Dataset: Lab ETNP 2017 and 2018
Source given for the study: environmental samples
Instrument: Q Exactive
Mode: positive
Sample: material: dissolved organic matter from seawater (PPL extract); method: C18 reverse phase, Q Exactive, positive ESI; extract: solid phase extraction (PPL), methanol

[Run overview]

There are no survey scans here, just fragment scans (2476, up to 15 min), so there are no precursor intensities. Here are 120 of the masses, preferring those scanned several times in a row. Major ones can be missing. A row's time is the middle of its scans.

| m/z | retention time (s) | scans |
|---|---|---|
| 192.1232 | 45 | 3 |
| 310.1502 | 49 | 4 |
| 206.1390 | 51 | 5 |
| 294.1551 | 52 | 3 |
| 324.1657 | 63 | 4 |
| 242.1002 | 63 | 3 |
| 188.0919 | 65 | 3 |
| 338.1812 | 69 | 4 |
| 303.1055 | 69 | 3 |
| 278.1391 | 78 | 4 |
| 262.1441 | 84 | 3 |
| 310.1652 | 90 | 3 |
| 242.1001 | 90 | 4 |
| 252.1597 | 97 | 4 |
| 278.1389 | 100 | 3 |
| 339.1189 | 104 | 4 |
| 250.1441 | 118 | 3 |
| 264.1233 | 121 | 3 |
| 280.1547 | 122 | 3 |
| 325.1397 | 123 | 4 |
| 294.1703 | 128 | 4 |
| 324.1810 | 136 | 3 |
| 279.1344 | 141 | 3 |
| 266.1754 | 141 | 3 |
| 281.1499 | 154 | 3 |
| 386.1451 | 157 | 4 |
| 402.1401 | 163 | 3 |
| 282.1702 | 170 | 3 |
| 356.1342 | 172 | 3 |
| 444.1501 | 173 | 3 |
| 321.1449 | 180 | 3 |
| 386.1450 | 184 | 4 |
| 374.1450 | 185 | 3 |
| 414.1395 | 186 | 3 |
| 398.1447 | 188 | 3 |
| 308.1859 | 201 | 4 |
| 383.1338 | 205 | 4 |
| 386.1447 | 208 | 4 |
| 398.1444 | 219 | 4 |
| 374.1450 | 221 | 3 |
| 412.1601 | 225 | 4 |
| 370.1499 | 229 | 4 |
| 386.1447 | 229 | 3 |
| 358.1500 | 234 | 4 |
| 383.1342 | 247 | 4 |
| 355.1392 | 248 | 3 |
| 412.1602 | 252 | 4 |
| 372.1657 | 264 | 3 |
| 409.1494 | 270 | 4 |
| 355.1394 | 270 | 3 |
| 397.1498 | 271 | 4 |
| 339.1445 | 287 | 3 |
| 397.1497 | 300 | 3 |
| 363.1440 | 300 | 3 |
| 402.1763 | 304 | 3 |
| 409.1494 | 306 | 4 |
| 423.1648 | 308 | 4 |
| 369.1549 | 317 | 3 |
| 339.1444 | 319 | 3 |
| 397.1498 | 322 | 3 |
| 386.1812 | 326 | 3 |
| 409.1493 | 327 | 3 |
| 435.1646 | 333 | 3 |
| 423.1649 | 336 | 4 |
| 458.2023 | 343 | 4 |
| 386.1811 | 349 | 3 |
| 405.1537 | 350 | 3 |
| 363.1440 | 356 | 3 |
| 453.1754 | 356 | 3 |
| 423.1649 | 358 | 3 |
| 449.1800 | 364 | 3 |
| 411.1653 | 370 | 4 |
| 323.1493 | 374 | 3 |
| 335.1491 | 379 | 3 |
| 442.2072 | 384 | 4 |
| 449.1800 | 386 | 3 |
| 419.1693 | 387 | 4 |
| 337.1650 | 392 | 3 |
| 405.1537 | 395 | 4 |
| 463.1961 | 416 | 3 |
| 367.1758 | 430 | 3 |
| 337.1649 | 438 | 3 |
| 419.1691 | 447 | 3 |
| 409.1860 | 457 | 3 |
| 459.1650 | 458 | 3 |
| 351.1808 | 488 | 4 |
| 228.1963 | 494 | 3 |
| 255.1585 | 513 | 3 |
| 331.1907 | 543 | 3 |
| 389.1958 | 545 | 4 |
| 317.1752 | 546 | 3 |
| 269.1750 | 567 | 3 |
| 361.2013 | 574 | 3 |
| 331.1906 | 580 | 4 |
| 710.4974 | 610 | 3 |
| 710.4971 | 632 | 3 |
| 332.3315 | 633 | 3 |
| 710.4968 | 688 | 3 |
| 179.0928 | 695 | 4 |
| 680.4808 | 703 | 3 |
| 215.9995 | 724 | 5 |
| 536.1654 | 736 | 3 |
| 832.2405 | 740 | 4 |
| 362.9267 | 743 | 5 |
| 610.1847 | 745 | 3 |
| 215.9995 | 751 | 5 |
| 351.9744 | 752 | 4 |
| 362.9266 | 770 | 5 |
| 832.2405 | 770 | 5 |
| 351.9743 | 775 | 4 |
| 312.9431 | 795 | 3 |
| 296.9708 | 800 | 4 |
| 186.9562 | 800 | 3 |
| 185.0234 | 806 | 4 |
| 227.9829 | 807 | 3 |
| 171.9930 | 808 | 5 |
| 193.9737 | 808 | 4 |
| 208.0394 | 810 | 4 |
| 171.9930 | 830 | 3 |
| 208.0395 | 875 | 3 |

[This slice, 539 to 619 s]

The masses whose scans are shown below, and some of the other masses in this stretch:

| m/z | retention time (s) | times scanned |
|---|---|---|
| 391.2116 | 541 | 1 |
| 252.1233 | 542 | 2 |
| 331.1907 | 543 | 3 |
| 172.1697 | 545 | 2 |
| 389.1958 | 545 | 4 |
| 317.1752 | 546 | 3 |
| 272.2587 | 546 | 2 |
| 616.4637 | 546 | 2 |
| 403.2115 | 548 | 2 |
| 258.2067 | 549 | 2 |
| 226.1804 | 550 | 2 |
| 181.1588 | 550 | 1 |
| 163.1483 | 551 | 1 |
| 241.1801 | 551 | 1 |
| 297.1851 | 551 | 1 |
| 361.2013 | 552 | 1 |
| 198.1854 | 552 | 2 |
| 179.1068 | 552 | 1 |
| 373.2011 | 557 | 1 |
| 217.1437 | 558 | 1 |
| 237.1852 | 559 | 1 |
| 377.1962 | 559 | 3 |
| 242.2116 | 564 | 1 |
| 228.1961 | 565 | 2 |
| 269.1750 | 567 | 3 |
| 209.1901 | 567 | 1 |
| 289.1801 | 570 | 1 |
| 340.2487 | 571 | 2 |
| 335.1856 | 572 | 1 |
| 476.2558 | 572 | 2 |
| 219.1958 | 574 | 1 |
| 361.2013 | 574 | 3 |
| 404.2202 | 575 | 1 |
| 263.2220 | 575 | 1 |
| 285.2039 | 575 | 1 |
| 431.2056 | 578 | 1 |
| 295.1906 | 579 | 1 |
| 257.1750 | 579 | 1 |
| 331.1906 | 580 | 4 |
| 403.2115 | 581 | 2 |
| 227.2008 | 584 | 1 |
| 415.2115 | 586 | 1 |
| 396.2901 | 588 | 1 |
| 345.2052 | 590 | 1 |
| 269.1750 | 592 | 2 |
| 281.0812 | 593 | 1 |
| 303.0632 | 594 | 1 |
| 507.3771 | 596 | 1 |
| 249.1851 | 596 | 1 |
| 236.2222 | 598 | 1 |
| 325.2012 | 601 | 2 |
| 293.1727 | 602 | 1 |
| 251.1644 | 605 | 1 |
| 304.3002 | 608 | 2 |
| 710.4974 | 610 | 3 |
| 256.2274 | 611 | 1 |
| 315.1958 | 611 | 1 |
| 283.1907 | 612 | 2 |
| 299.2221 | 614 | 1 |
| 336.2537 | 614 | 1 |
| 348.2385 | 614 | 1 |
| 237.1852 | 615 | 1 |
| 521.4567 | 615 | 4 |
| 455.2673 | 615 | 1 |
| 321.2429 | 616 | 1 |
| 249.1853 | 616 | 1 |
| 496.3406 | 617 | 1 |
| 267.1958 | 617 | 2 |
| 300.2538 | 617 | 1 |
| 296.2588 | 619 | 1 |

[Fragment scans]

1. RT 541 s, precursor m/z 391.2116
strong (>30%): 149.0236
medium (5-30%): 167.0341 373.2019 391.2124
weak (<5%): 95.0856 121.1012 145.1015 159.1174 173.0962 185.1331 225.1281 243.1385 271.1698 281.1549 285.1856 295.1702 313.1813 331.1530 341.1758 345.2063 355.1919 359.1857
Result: Ion formula C22H31O6+; adduct and structure open.
Peak assignments:
149.0236 = C8H5O3+
167.0341 = C8H7O4+
271.1698 = C18H23O2+
313.1813 = C20H25O3+ (loss of C2H6O3)
373.2019 = C22H29O5+ (loss of H2O)
391.2124 = C22H31O6+ (precursor)

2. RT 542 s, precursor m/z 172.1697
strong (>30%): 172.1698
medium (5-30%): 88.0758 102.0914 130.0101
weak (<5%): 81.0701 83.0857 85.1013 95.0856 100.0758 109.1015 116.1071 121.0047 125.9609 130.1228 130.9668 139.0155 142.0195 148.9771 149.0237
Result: C10H22NO+; most likely C10H21NO as [M+H]+. No structure assigned.
Peak assignments:
85.1013 = C6H13+ (loss of C4H9NO)
88.0758 = C4H10NO+ (loss of C6H12)
100.0758 = C5H10NO+ (loss of C5H12)
102.0914 = C5H12NO+ (loss of C5H10)
109.1015 = C8H13+
116.1071 = C6H14NO+ (loss of C4H8)
172.1698 = C10H22NO+ (precursor)
Chance of each structure for C10H21NO [M+H]+:
Decanamide, CCCCCCCCCC(N)=O 19%
not listed 81%

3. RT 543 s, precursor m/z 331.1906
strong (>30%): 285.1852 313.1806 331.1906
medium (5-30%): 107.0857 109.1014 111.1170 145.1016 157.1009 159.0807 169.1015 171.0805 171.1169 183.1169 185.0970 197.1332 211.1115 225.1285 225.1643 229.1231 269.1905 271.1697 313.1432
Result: Ion formula C20H27O4+; adduct and structure open.
Peak assignments:
107.0857 = C8H11+
109.1014 = C8H13+
111.1170 = C8H15+
145.1016 = C11H13+
157.1009 = C12H13+
159.0807 = C11H11O+
169.1015 = C13H13+
171.0805 = C12H11O+
171.1169 = C13H15+
183.1169 = C14H15+
185.0970 = C13H13O+
197.1332 = C15H17+
211.1115 = C15H15O+
225.1285 = C16H17O+
225.1643 = C17H21+
229.1231 = C15H17O2+
269.1905 = C19H25O+ (loss of CH2O3)
271.1697 = C18H23O2+ (loss of C2H4O2)
285.1852 = C19H25O2+ (loss of CH2O2)
313.1806 = C20H25O3+ (loss of H2O)
331.1906 = C20H27O4+ (precursor)

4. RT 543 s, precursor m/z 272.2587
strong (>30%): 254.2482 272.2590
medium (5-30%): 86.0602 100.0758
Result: C16H34NO2+; most likely C16H33NO2 as [M+H]+. No structure assigned.
Peak assignments:
86.0602 = C4H8NO+
100.0758 = C5H10NO+
254.2482 = C16H32NO+ (loss of H2O)
272.2590 = C16H34NO2+ (precursor)
Chance of each structure for C16H33NO2 [M+H]+:
CCCCCCCCCCCCN1CCOC(O)C1 (in silico) 11%
not listed 89%

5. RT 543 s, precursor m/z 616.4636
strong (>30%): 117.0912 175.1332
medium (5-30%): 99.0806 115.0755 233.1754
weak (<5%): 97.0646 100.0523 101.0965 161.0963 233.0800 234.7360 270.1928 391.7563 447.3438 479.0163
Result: [M+NH4]+ of C30H62O11: PPG (10), CC(O)COC(C)COC(C)COC(C)COC(C)COC(C)COC(C)COC(C)COC(C)COC(C)CO, or an isomer much like it. Class: Organooxygen compounds.
Peak assignments:
99.0806 = C6H11O+
101.0965 = C6H13O+
115.0755 = C6H11O2+
117.0912 = C6H13O2+
175.1332 = C9H19O3+
233.1754 = C12H25O4+
Chance of each structure for C30H62O11 [M+NH4]+:
PPG (10), CC(O)COC(C)COC(C)COC(C)COC(C)COC(C)COC(C)COC(C)COC(C)COC(C)CO 47%
CC(O)COC(C)COC(C)COC(C)COC(C)COCC(C)OCC(C)OCC(C)OCC(C)OCC(C)O 10%
not listed 43%

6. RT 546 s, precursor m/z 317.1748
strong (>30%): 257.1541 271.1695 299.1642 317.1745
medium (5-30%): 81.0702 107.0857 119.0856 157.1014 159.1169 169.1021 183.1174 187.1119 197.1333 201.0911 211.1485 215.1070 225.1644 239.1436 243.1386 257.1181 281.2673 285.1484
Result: Ion formula C19H25O4+; adduct and structure open.
Peak assignments:
81.0702 = C6H9+
107.0857 = C8H11+
119.0856 = C9H11+
157.1014 = C12H13+
159.1169 = C12H15+
169.1021 = C13H13+
183.1174 = C14H15+
187.1119 = C13H15O+
197.1333 = C15H17+
201.0911 = C13H13O2+
211.1485 = C16H19+
215.1070 = C14H15O2+
225.1644 = C17H21+ (loss of C2H4O4)
239.1436 = C17H19O+ (loss of C2H6O3)
243.1386 = C16H19O2+ (loss of C3H6O2)
257.1181 = C16H17O3+ (loss of C3H8O)
257.1541 = C17H21O2+ (loss of C2H4O2)
271.1695 = C18H23O2+ (loss of CH2O2)
285.1484 = C18H21O3+ (loss of CH4O)
299.1642 = C19H23O3+ (loss of H2O)
317.1745 = C19H25O4+ (precursor)

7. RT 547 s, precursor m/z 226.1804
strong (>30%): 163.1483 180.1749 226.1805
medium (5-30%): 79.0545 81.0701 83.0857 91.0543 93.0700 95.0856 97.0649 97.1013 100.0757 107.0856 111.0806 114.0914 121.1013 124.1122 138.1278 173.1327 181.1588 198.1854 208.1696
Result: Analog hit: Brassylic acid | O=C(O)CCCCCCCCCCCC(=O)O | [M+H-H2O]+ | delta -0.9840 | +HN -O. Ion formula C13H24NO2+. Likely change: O replaced by NH (such as acid to amide). The formula is firmer than the structure.
Peak assignments:
79.0545 = C6H7+
81.0701 = C6H9+
83.0857 = C6H11+
91.0543 = C7H7+
93.0700 = C7H9+
95.0856 = C7H11+
97.0649 = C6H9O+
97.1013 = C7H13+
100.0757 = C5H10NO+
107.0856 = C8H11+
111.0806 = C7H11O+
114.0914 = C6H12NO+
121.1013 = C9H13+
124.1122 = C8H14N+
138.1278 = C9H16N+ (loss of C4H8O2)
163.1483 = C12H19+ (loss of CH5NO2)
173.1327 = C13H17+ (loss of 2 H2O + NH3)
180.1749 = C12H22N+ (loss of CH2O2)
181.1588 = C12H21O+ (loss of CH3NO)
208.1696 = C13H22NO+ (loss of H2O)
226.1805 = C13H24NO2+ (precursor)

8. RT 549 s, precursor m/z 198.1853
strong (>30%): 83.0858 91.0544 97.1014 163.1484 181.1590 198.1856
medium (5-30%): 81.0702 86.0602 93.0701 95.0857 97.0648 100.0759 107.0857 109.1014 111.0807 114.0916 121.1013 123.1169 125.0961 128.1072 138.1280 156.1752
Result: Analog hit: 3-hydroxylauric acid | CCCCCCCCCC(O)CC(=O)O | [M+H-H2O]+ | delta -0.9840 | +HN -O. Ion formula C12H24NO+. Most simply O replaced by NH (such as acid to amide), position undetermined. Treat the relationship as a lead only.
Peak assignments:
81.0702 = C6H9+
83.0858 = C6H11+
86.0602 = C4H8NO+
93.0701 = C7H9+
95.0857 = C7H11+
97.0648 = C6H9O+
97.1014 = C7H13+
100.0759 = C5H10NO+ (loss of C7H14)
107.0857 = C8H11+
109.1014 = C8H13+ (loss of C4H11NO)
111.0807 = C7H11O+ (loss of C5H13N)
114.0916 = C6H12NO+ (loss of C6H12)
121.1013 = C9H13+
123.1169 = C9H15+ (loss of C3H9NO)
125.0961 = C8H13O+ (loss of C4H11N)
128.1072 = C7H14NO+ (loss of C5H10)
138.1280 = C9H16N+ (loss of C3H8O)
163.1484 = C12H19+ (loss of H2O + NH3)
181.1590 = C12H21O+ (loss of NH3)
198.1856 = C12H24NO+ (precursor)

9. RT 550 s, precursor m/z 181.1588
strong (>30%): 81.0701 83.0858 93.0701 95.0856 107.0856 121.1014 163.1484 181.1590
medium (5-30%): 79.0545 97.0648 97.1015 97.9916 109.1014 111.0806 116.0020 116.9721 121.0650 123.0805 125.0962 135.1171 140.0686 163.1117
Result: Ion formula C12H21O+; adduct and structure open.
Peak assignments:
79.0545 = C6H7+
81.0701 = C6H9+
83.0858 = C6H11+ (loss of C6H10O)
93.0701 = C7H9+ (loss of C5H12O)
95.0856 = C7H11+ (loss of C5H10O)
97.0648 = C6H9O+ (loss of C6H12)
97.1015 = C7H13+ (loss of C5H8O)
107.0856 = C8H11+ (loss of C4H10O)
109.1014 = C8H13+ (loss of C4H8O)
111.0806 = C7H11O+ (loss of C5H10)
121.1014 = C9H13+ (loss of C3H8O)
123.0805 = C8H11O+ (loss of C4H10)
125.0962 = C8H13O+ (loss of C4H8)
135.1171 = C10H15+ (loss of C2H6O)
163.1484 = C12H19+ (loss of H2O)
181.1590 = C12H21O+ (precursor)

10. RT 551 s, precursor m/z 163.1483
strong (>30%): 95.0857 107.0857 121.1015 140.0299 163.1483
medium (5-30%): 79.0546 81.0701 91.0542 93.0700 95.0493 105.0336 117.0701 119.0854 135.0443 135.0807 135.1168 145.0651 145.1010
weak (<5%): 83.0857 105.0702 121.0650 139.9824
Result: Ion formula C12H19+; adduct and structure open. Possibly formed in the source.
Peak assignments:
79.0546 = C6H7+ (loss of C6H12)
81.0701 = C6H9+ (loss of C6H10)
83.0857 = C6H11+ (loss of C6H8)
91.0542 = C7H7+ (loss of C5H12)
93.0700 = C7H9+ (loss of C5H10)
95.0857 = C7H11+ (loss of C5H8)
105.0702 = C8H9+ (loss of C4H10)
107.0857 = C8H11+ (loss of C4H8)
119.0854 = C9H11+ (loss of C3H8)
121.1015 = C9H13+ (loss of C3H6)
135.1168 = C10H15+ (loss of C2H4)
163.1483 = C12H19+ (precursor)

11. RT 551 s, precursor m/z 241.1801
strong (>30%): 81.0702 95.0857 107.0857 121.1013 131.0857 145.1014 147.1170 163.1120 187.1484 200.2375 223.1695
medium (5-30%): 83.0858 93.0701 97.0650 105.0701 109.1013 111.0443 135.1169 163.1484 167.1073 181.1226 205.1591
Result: Ion formula C14H25O3+; adduct and structure open.
Peak assignments:
81.0702 = C6H9+
83.0858 = C6H11+
93.0701 = C7H9+
95.0857 = C7H11+
97.0650 = C6H9O+
105.0701 = C8H9+
107.0857 = C8H11+
109.1013 = C8H13+
111.0443 = C6H7O2+
121.1013 = C9H13+
131.0857 = C10H11+
135.1169 = C10H15+
145.1014 = C11H13+
147.1170 = C11H15+
163.1120 = C11H15O+
163.1484 = C12H19+ (loss of C2H6O3)
167.1073 = C10H15O2+ (loss of C4H10O)
181.1226 = C11H17O2+ (loss of C3H8O)
187.1484 = C14H19+ (loss of 3 H2O)
205.1591 = C14H21O+ (loss of 2 H2O)
223.1695 = C14H23O2+ (loss of H2O)

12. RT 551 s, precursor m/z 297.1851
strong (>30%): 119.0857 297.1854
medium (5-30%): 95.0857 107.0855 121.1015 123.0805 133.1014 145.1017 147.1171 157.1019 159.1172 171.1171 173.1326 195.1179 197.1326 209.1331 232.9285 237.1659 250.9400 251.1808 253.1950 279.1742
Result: Ion formula C20H25O2+; adduct and structure open.
Peak assignments:
95.0857 = C7H11+
107.0855 = C8H11+
119.0857 = C9H11+
121.1015 = C9H13+
123.0805 = C8H11O+
133.1014 = C10H13+
145.1017 = C11H13+
147.1171 = C11H15+
157.1019 = C12H13+
159.1172 = C12H15+
171.1171 = C13H15+
173.1326 = C13H17+
195.1179 = C15H15+
197.1326 = C15H17+
209.1331 = C16H17+ (loss of C4H8O2)
251.1808 = C19H23+ (loss of CH2O2)
253.1950 = C19H25+ (loss of CO2)
279.1742 = C20H23O+ (loss of H2O)
297.1854 = C20H25O2+ (precursor)

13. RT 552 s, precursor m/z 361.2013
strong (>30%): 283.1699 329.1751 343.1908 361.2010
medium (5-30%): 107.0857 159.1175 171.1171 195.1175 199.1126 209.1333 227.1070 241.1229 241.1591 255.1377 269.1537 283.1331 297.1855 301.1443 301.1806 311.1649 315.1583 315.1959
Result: Ion formula C21H29O5+; adduct and structure open.
Peak assignments:
107.0857 = C8H11+
159.1175 = C12H15+
171.1171 = C13H15+
195.1175 = C15H15+
199.1126 = C14H15O+
209.1333 = C16H17+
227.1070 = C15H15O2+
241.1229 = C16H17O2+
241.1591 = C17H21O+
255.1377 = C17H19O2+
269.1537 = C18H21O2+ (loss of C3H8O3)
283.1331 = C18H19O3+
283.1699 = C19H23O2+ (loss of C2H6O3)
297.1855 = C20H25O2+ (loss of CH2O2 + H2O)
301.1443 = C18H21O4+ (loss of C3H8O)
301.1806 = C19H25O3+ (loss of C2H4O2)
311.1649 = C20H23O3+
315.1959 = C20H27O3+ (loss of CH2O2)
329.1751 = C20H25O4+ (loss of CH4O)
343.1908 = C21H27O4+ (loss of H2O)
361.2010 = C21H29O5+ (precursor)

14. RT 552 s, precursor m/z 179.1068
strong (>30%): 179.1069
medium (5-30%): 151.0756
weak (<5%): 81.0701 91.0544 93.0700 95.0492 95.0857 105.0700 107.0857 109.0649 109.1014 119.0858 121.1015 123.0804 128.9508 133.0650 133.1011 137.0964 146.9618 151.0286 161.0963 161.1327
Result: Ion formula C11H15O2+; adduct and structure open.
Peak assignments:
81.0701 = C6H9+ (loss of C5H6O2)
91.0544 = C7H7+ (loss of C4H8O2)
93.0700 = C7H9+ (loss of C4H6O2)
95.0492 = C6H7O+ (loss of C5H8O)
95.0857 = C7H11+ (loss of C4H4O2)
105.0700 = C8H9+ (loss of C3H6O2)
107.0857 = C8H11+ (loss of C3H4O2)
109.0649 = C7H9O+ (loss of C4H6O)
109.1014 = C8H13+ (loss of C3H2O2)
119.0858 = C9H11+ (loss of C2H4O2)
121.1015 = C9H13+ (loss of C2H2O2)
123.0804 = C8H11O+ (loss of C3H4O)
133.0650 = C9H9O+ (loss of C2H6O)
133.1011 = C10H13+ (loss of CH2O2)
137.0964 = C9H13O+ (loss of C2H2O)
151.0756 = C9H11O2+ (loss of C2H4)
161.0963 = C11H13O+ (loss of H2O)
179.1069 = C11H15O2+ (precursor)

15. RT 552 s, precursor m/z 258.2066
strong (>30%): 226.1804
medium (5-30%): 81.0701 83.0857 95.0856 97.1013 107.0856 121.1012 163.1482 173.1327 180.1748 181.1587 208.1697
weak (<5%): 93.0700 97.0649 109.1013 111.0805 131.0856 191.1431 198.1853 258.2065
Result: C14H28NO3+; most likely C14H27NO3 as [M+H]+. No structure assigned. Class: Fatty Acyls.
Peak assignments:
81.0701 = C6H9+
83.0857 = C6H11+
95.0856 = C7H11+
97.1013 = C7H13+
107.0856 = C8H11+
121.1012 = C9H13+
163.1482 = C12H19+
173.1327 = C13H17+
180.1748 = C12H22N+ (loss of C2H6O3)
181.1587 = C12H21O+ (loss of C2H7NO2)
198.1853 = C12H24NO+ (loss of C2H4O2)
208.1697 = C13H22NO+
226.1804 = C13H24NO2+ (loss of CH4O)
258.2065 = C14H28NO3+ (precursor)
Chance of each structure for C14H27NO3 [M+H]+:
COC(=O)CCCCCCCCCCCC(N)=O (in silico) 9%
14-amino-14-oxotetradecanoic acid, NC(=O)CCCCCCCCCCCCC(=O)O (in silico) 3%
not listed 88%

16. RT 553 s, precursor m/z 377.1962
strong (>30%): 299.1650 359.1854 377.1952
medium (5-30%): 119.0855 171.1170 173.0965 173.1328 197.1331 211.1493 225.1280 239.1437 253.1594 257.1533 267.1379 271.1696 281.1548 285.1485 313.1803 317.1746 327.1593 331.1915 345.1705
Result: C21H29O6+; most likely C21H28O6 as [M+H]+. No structure assigned. Class: Prenol lipids.
Peak assignments:
119.0855 = C9H11+
171.1170 = C13H15+
173.0965 = C12H13O+
173.1328 = C13H17+
197.1331 = C15H17+
211.1493 = C16H19+
225.1280 = C16H17O+
239.1437 = C17H19O+
253.1594 = C18H21O+
257.1533 = C17H21O2+
267.1379 = C18H19O2+
271.1696 = C18H23O2+
281.1548 = C19H21O2+
285.1485 = C18H21O3+ (loss of C3H8O3)
299.1650 = C19H23O3+ (loss of C2H6O3)
313.1803 = C20H25O3+ (loss of CH2O2 + H2O)
317.1746 = C19H25O4+ (loss of C2H4O2)
327.1593 = C20H23O4+
331.1915 = C20H27O4+ (loss of CH2O2)
345.1705 = C20H25O5+ (loss of CH4O)
359.1854 = C21H27O5+ (loss of H2O)
377.1952 = C21H29O6+ (precursor)

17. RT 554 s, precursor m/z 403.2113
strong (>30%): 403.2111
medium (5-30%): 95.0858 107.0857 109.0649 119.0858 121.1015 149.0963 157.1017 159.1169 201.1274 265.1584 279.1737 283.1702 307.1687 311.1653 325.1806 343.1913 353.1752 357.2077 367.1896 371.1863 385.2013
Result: Ion formula C23H31O6+; adduct and structure open.
Peak assignments:
95.0858 = C7H11+
107.0857 = C8H11+
109.0649 = C7H9O+
119.0858 = C9H11+
121.1015 = C9H13+
149.0963 = C10H13O+
157.1017 = C12H13+
159.1169 = C12H15+
201.1274 = C14H17O+
265.1584 = C19H21O+
283.1702 = C19H23O2+
311.1653 = C20H23O3+ (loss of C3H8O3)
325.1806 = C21H25O3+ (loss of C2H6O3)
343.1913 = C21H27O4+ (loss of C2H4O2)
353.1752 = C22H25O4+
357.2077 = C22H29O4+ (loss of CH2O2)
371.1863 = C22H27O5+ (loss of CH4O)
385.2013 = C23H29O5+ (loss of H2O)
403.2111 = C23H31O6+ (precursor)

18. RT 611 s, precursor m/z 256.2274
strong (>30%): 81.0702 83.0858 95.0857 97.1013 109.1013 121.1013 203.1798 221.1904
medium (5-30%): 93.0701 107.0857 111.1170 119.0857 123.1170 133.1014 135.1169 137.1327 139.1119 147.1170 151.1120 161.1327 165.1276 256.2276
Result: Ion formula C15H30NO2+; adduct and structure open.
Peak assignments:
81.0702 = C6H9+
83.0858 = C6H11+
93.0701 = C7H9+
95.0857 = C7H11+
97.1013 = C7H13+
107.0857 = C8H11+
109.1013 = C8H13+
111.1170 = C8H15+
119.0857 = C9H11+
121.1013 = C9H13+
123.1170 = C9H15+
133.1014 = C10H13+
135.1169 = C10H15+
137.1327 = C10H17+
139.1119 = C9H15O+
161.1327 = C12H17+
203.1798 = C15H23+ (loss of 2 H2O + NH3)
221.1904 = C15H25O+ (loss of H2O + NH3)
256.2276 = C15H30NO2+ (precursor)

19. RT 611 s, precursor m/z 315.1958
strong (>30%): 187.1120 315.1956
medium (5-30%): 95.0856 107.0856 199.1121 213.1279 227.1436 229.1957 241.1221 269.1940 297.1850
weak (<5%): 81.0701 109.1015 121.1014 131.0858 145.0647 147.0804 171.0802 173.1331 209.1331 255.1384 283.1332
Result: Tentative: 1,4a-dimethyl-9-oxo-7-propan-2-yl-3,4,10,10a-tetrahydro-2H-phenanthrene-1-carboxylic acid (C20H26O3, [M+H]+), CC(C)c1ccc2c(c1)C(=O)CC1C(C)(C(=O)O)CCCC21C, or a close isomer. (Lipids and lipid-like molecules / Prenol lipids).
Peak assignments:
131.0858 = C10H11+
145.0647 = C10H9O+
147.0804 = C10H11O+
171.0802 = C12H11O+
173.1331 = C13H17+
187.1120 = C13H15O+
199.1121 = C14H15O+
209.1331 = C16H17+
213.1279 = C15H17O+
227.1436 = C16H19O+ (loss of C4H8O2)
315.1956 = C20H27O3+ (precursor)

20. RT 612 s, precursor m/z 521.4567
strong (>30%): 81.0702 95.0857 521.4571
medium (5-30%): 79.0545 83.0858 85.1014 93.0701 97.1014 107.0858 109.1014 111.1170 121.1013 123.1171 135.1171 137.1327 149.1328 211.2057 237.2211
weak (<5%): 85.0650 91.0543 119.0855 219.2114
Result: Ion formula C33H61O4+; adduct and structure open. Class: Glycerolipids.
Peak assignments:
79.0545 = C6H7+
81.0702 = C6H9+
83.0858 = C6H11+
85.0650 = C5H9O+
85.1014 = C6H13+
91.0543 = C7H7+
93.0701 = C7H9+
95.0857 = C7H11+
97.1014 = C7H13+
107.0858 = C8H11+
109.1014 = C8H13+
111.1170 = C8H15+
119.0855 = C9H11+
121.1013 = C9H13+
123.1171 = C9H15+
135.1171 = C10H15+
137.1327 = C10H17+
149.1328 = C11H17+
211.2057 = C14H27O+
219.2114 = C16H27+
237.2211 = C16H29O+
521.4571 = C33H61O4+ (precursor)

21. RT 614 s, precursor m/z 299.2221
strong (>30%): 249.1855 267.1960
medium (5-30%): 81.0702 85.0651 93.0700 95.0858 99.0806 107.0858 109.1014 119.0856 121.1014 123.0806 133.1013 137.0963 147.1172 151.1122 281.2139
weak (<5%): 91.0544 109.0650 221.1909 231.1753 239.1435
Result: C17H31O4+; most likely C17H30O4 as [M+H]+. No structure assigned.
Peak assignments:
81.0702 = C6H9+
85.0651 = C5H9O+
91.0544 = C7H7+
93.0700 = C7H9+
95.0858 = C7H11+
99.0806 = C6H11O+
107.0858 = C8H11+
109.0650 = C7H9O+
109.1014 = C8H13+
119.0856 = C9H11+
121.1014 = C9H13+
123.0806 = C8H11O+
133.1013 = C10H13+
137.0963 = C9H13O+
147.1172 = C11H15+
151.1122 = C10H15O+
221.1909 = C15H25O+ (loss of C2H6O3)
231.1753 = C16H23O+
249.1855 = C16H25O2+
267.1960 = C16H27O3+ (loss of CH4O)

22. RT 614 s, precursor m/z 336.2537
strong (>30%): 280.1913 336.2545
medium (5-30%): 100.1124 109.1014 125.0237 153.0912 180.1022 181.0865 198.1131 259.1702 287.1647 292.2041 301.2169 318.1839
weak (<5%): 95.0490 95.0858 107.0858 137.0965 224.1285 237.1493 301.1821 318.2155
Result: Ion formula C20H34NO3+; adduct and structure open.
Peak assignments:
95.0858 = C7H11+
100.1124 = C6H14N+
107.0858 = C8H11+
109.1014 = C8H13+
125.0237 = C6H5O3+
153.0912 = C9H13O2+
180.1022 = C10H14NO2+
181.0865 = C10H13O3+
198.1131 = C10H16NO3+
224.1285 = C12H18NO3+
237.1493 = C14H21O3+ (loss of C6H13N)
259.1702 = C17H23O2+
280.1913 = C16H26NO3+ (loss of C4H8)
301.2169 = C20H29O2+ (loss of H2O + NH3)
336.2545 = C20H34NO3+ (precursor)

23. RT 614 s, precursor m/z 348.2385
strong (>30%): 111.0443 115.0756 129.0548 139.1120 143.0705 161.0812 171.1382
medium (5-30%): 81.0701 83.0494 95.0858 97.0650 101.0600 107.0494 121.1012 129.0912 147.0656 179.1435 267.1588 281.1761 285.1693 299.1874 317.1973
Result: C17H34NO6+; most likely C17H30O6 as [M+NH4]+. No structure assigned. Class: Fatty Acyls.
Peak assignments:
81.0701 = C6H9+
83.0494 = C5H7O+
95.0858 = C7H11+
97.0650 = C6H9O+
101.0600 = C5H9O2+
107.0494 = C7H7O+
111.0443 = C6H7O2+
115.0756 = C6H11O2+
121.1012 = C9H13+
129.0548 = C6H9O3+
129.0912 = C7H13O2+
139.1120 = C9H15O+
143.0705 = C7H11O3+
147.0656 = C6H11O4+
161.0812 = C7H13O4+
171.1382 = C10H19O2+
179.1435 = C12H19O+
267.1588 = C15H23O4+
281.1761 = C16H25O4+
285.1693 = C15H25O5+
317.1973 = C16H29O6+ (loss of CH5N)

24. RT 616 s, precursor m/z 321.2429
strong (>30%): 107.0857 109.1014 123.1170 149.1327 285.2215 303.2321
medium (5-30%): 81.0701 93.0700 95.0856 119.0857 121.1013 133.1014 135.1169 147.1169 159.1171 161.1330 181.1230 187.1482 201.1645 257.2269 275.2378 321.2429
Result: Ion formula C20H33O3+; adduct and structure open. Class: Prenol lipids.
Peak assignments:
81.0701 = C6H9+
93.0700 = C7H9+
95.0856 = C7H11+
107.0857 = C8H11+
109.1014 = C8H13+
119.0857 = C9H11+
121.1013 = C9H13+
123.1170 = C9H15+
133.1014 = C10H13+
135.1169 = C10H15+
147.1169 = C11H15+
149.1327 = C11H17+
159.1171 = C12H15+
161.1330 = C12H17+
181.1230 = C11H17O2+
187.1482 = C14H19+
201.1645 = C15H21+
257.2269 = C19H29+ (loss of CH2O2 + H2O)
275.2378 = C19H31O+ (loss of CH2O2)
285.2215 = C20H29O+ (loss of 2 H2O)
303.2321 = C20H31O2+ (loss of H2O)
321.2429 = C20H33O3+ (precursor)

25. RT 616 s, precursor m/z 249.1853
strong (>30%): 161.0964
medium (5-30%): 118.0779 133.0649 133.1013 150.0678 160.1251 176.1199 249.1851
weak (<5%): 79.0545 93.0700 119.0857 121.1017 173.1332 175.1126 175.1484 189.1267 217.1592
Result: Ion formula probably C16H25O2+.
Peak assignments:
118.0779 = C9H10+•
133.0649 = C9H9O+
133.1013 = C10H13+
161.0964 = C11H13O+ (loss of C5H12O)
176.1199 = C12H16O+•
249.1851 = C16H25O2+ (precursor)

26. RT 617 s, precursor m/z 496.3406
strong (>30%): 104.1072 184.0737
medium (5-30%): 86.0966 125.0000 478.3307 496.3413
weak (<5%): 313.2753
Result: Lipid: LPC 16:0 (C24H50NO7P, [M+H]+).
Peak assignments:
86.0966 = C5H12N+
104.1072 = C5H14NO+
125.0000 = C2H6O4P+
184.0737 = C5H15NO4P+
478.3307 = C24H49NO6P+ (loss of H2O)
496.3413 = C24H51NO7P+ (precursor)

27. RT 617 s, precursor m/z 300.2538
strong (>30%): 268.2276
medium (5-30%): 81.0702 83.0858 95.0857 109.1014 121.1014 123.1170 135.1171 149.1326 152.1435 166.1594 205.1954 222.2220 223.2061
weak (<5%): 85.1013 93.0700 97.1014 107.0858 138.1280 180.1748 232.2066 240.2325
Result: C17H34NO3+; most likely C17H33NO3 as [M+H]+. No structure assigned.
Peak assignments:
81.0702 = C6H9+
83.0858 = C6H11+
95.0857 = C7H11+
97.1014 = C7H13+
107.0858 = C8H11+
109.1014 = C8H13+
121.1014 = C9H13+
123.1170 = C9H15+
135.1171 = C10H15+
149.1326 = C11H17+
152.1435 = C10H18N+
166.1594 = C11H20N+
205.1954 = C15H25+
222.2220 = C15H28N+ (loss of C2H6O3)
223.2061 = C15H27O+ (loss of C2H7NO2)
268.2276 = C16H30NO2+ (loss of CH4O)

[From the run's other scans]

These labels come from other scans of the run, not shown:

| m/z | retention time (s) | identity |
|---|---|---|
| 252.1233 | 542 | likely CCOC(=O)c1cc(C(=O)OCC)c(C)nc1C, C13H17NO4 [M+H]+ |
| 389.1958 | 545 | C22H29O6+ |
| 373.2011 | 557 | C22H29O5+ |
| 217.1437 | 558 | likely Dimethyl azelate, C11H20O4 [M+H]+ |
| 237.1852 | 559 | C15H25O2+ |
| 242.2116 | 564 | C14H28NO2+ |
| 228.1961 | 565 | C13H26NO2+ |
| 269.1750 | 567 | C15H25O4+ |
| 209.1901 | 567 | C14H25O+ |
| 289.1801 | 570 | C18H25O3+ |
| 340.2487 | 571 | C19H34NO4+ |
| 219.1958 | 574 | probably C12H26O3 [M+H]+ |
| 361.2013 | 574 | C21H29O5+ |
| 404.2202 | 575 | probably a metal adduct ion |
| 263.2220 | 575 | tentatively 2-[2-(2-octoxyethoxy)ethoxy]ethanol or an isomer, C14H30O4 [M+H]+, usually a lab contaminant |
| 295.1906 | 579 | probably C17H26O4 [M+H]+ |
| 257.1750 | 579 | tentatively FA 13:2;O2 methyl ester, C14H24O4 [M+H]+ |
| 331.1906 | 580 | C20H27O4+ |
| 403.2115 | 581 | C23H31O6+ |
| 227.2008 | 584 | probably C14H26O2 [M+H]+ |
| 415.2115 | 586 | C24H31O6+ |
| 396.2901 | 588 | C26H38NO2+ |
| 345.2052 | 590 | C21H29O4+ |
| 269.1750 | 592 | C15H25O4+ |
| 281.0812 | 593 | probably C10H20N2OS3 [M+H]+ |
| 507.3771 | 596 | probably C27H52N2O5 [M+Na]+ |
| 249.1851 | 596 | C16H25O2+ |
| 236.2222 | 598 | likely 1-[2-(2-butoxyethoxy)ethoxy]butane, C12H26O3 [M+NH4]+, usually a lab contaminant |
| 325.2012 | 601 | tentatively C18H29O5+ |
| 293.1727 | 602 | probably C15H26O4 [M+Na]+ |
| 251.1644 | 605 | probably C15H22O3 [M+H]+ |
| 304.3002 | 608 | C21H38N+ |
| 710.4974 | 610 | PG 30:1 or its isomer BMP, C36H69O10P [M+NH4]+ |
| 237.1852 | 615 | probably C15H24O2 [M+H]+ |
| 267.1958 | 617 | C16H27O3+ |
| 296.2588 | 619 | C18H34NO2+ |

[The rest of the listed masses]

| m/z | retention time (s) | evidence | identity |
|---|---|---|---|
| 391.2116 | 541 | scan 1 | C22H31O6+ |
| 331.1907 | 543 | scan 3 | C20H27O4+ |
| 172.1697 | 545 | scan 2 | probably C10H21NO [M+H]+ |
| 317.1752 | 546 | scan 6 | C19H25O4+ |
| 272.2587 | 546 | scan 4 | probably C16H33NO2 [M+H]+ |
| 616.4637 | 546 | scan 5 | PPG (10) or an isomer, C30H62O11 [M+NH4]+, usually a lab contaminant |
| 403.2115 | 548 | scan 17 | C23H31O6+ |
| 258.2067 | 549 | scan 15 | probably C14H27NO3 [M+H]+ |
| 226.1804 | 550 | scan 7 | C13H24NO2+ |
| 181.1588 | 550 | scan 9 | C12H21O+ |
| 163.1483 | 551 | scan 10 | C12H19+ |
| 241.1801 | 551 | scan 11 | C14H25O3+ |
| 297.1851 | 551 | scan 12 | C20H25O2+ |
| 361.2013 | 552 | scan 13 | C21H29O5+ |
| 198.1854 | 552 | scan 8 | C12H24NO+ |
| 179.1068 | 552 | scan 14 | C11H15O2+ |
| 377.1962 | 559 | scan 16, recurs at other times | probably C21H28O6 [M+H]+ (perhaps background, or a peak's tail) |
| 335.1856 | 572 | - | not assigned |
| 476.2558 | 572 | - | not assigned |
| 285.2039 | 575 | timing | probably [M+Na]+ of the molecule that gives 263.2220 (tentatively 2-[2-(2-octoxyethoxy)ethoxy]ethanol or an isomer), usually a lab contaminant |
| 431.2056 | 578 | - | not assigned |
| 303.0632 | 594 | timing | probably [M+Na]+ of the molecule that gives 281.0812 (C10H20N2OS3) |
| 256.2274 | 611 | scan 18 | C15H30NO2+ |
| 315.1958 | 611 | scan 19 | tentatively 1,4a-dimethyl-9-oxo-7-propan-2-yl-3,4,10,10a-tetrahydro-2H-phenanthrene-1-carboxylic acid or an isomer, C20H26O3 [M+H]+ |
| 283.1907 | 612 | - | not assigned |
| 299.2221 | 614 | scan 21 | probably C17H30O4 [M+H]+ |
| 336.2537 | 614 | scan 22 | C20H34NO3+ |
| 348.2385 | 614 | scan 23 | probably C17H30O6 [M+NH4]+ |
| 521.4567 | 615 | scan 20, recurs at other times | C33H61O4+ (perhaps background, or a peak's tail) |
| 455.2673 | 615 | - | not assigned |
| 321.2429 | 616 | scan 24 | C20H33O3+ |
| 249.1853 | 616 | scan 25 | tentatively C16H25O2+ |
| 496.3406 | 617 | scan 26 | LPC 16:0, C24H50NO7P [M+H]+ |
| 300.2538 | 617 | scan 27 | probably C17H33NO3 [M+H]+ |

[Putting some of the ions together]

- At 575 s, 2 masses probably come from one molecule, tentatively 2-[2-(2-octoxyethoxy)ethoxy]ethanol or an isomer (C14H30O4), usually a lab contaminant: 263.2220 [M+H]+ and 285.2039 [M+Na]+.
- At 593 s, 2 masses probably come from one molecule, C10H20N2OS3: 281.0812 [M+H]+ and 303.0632 [M+Na]+.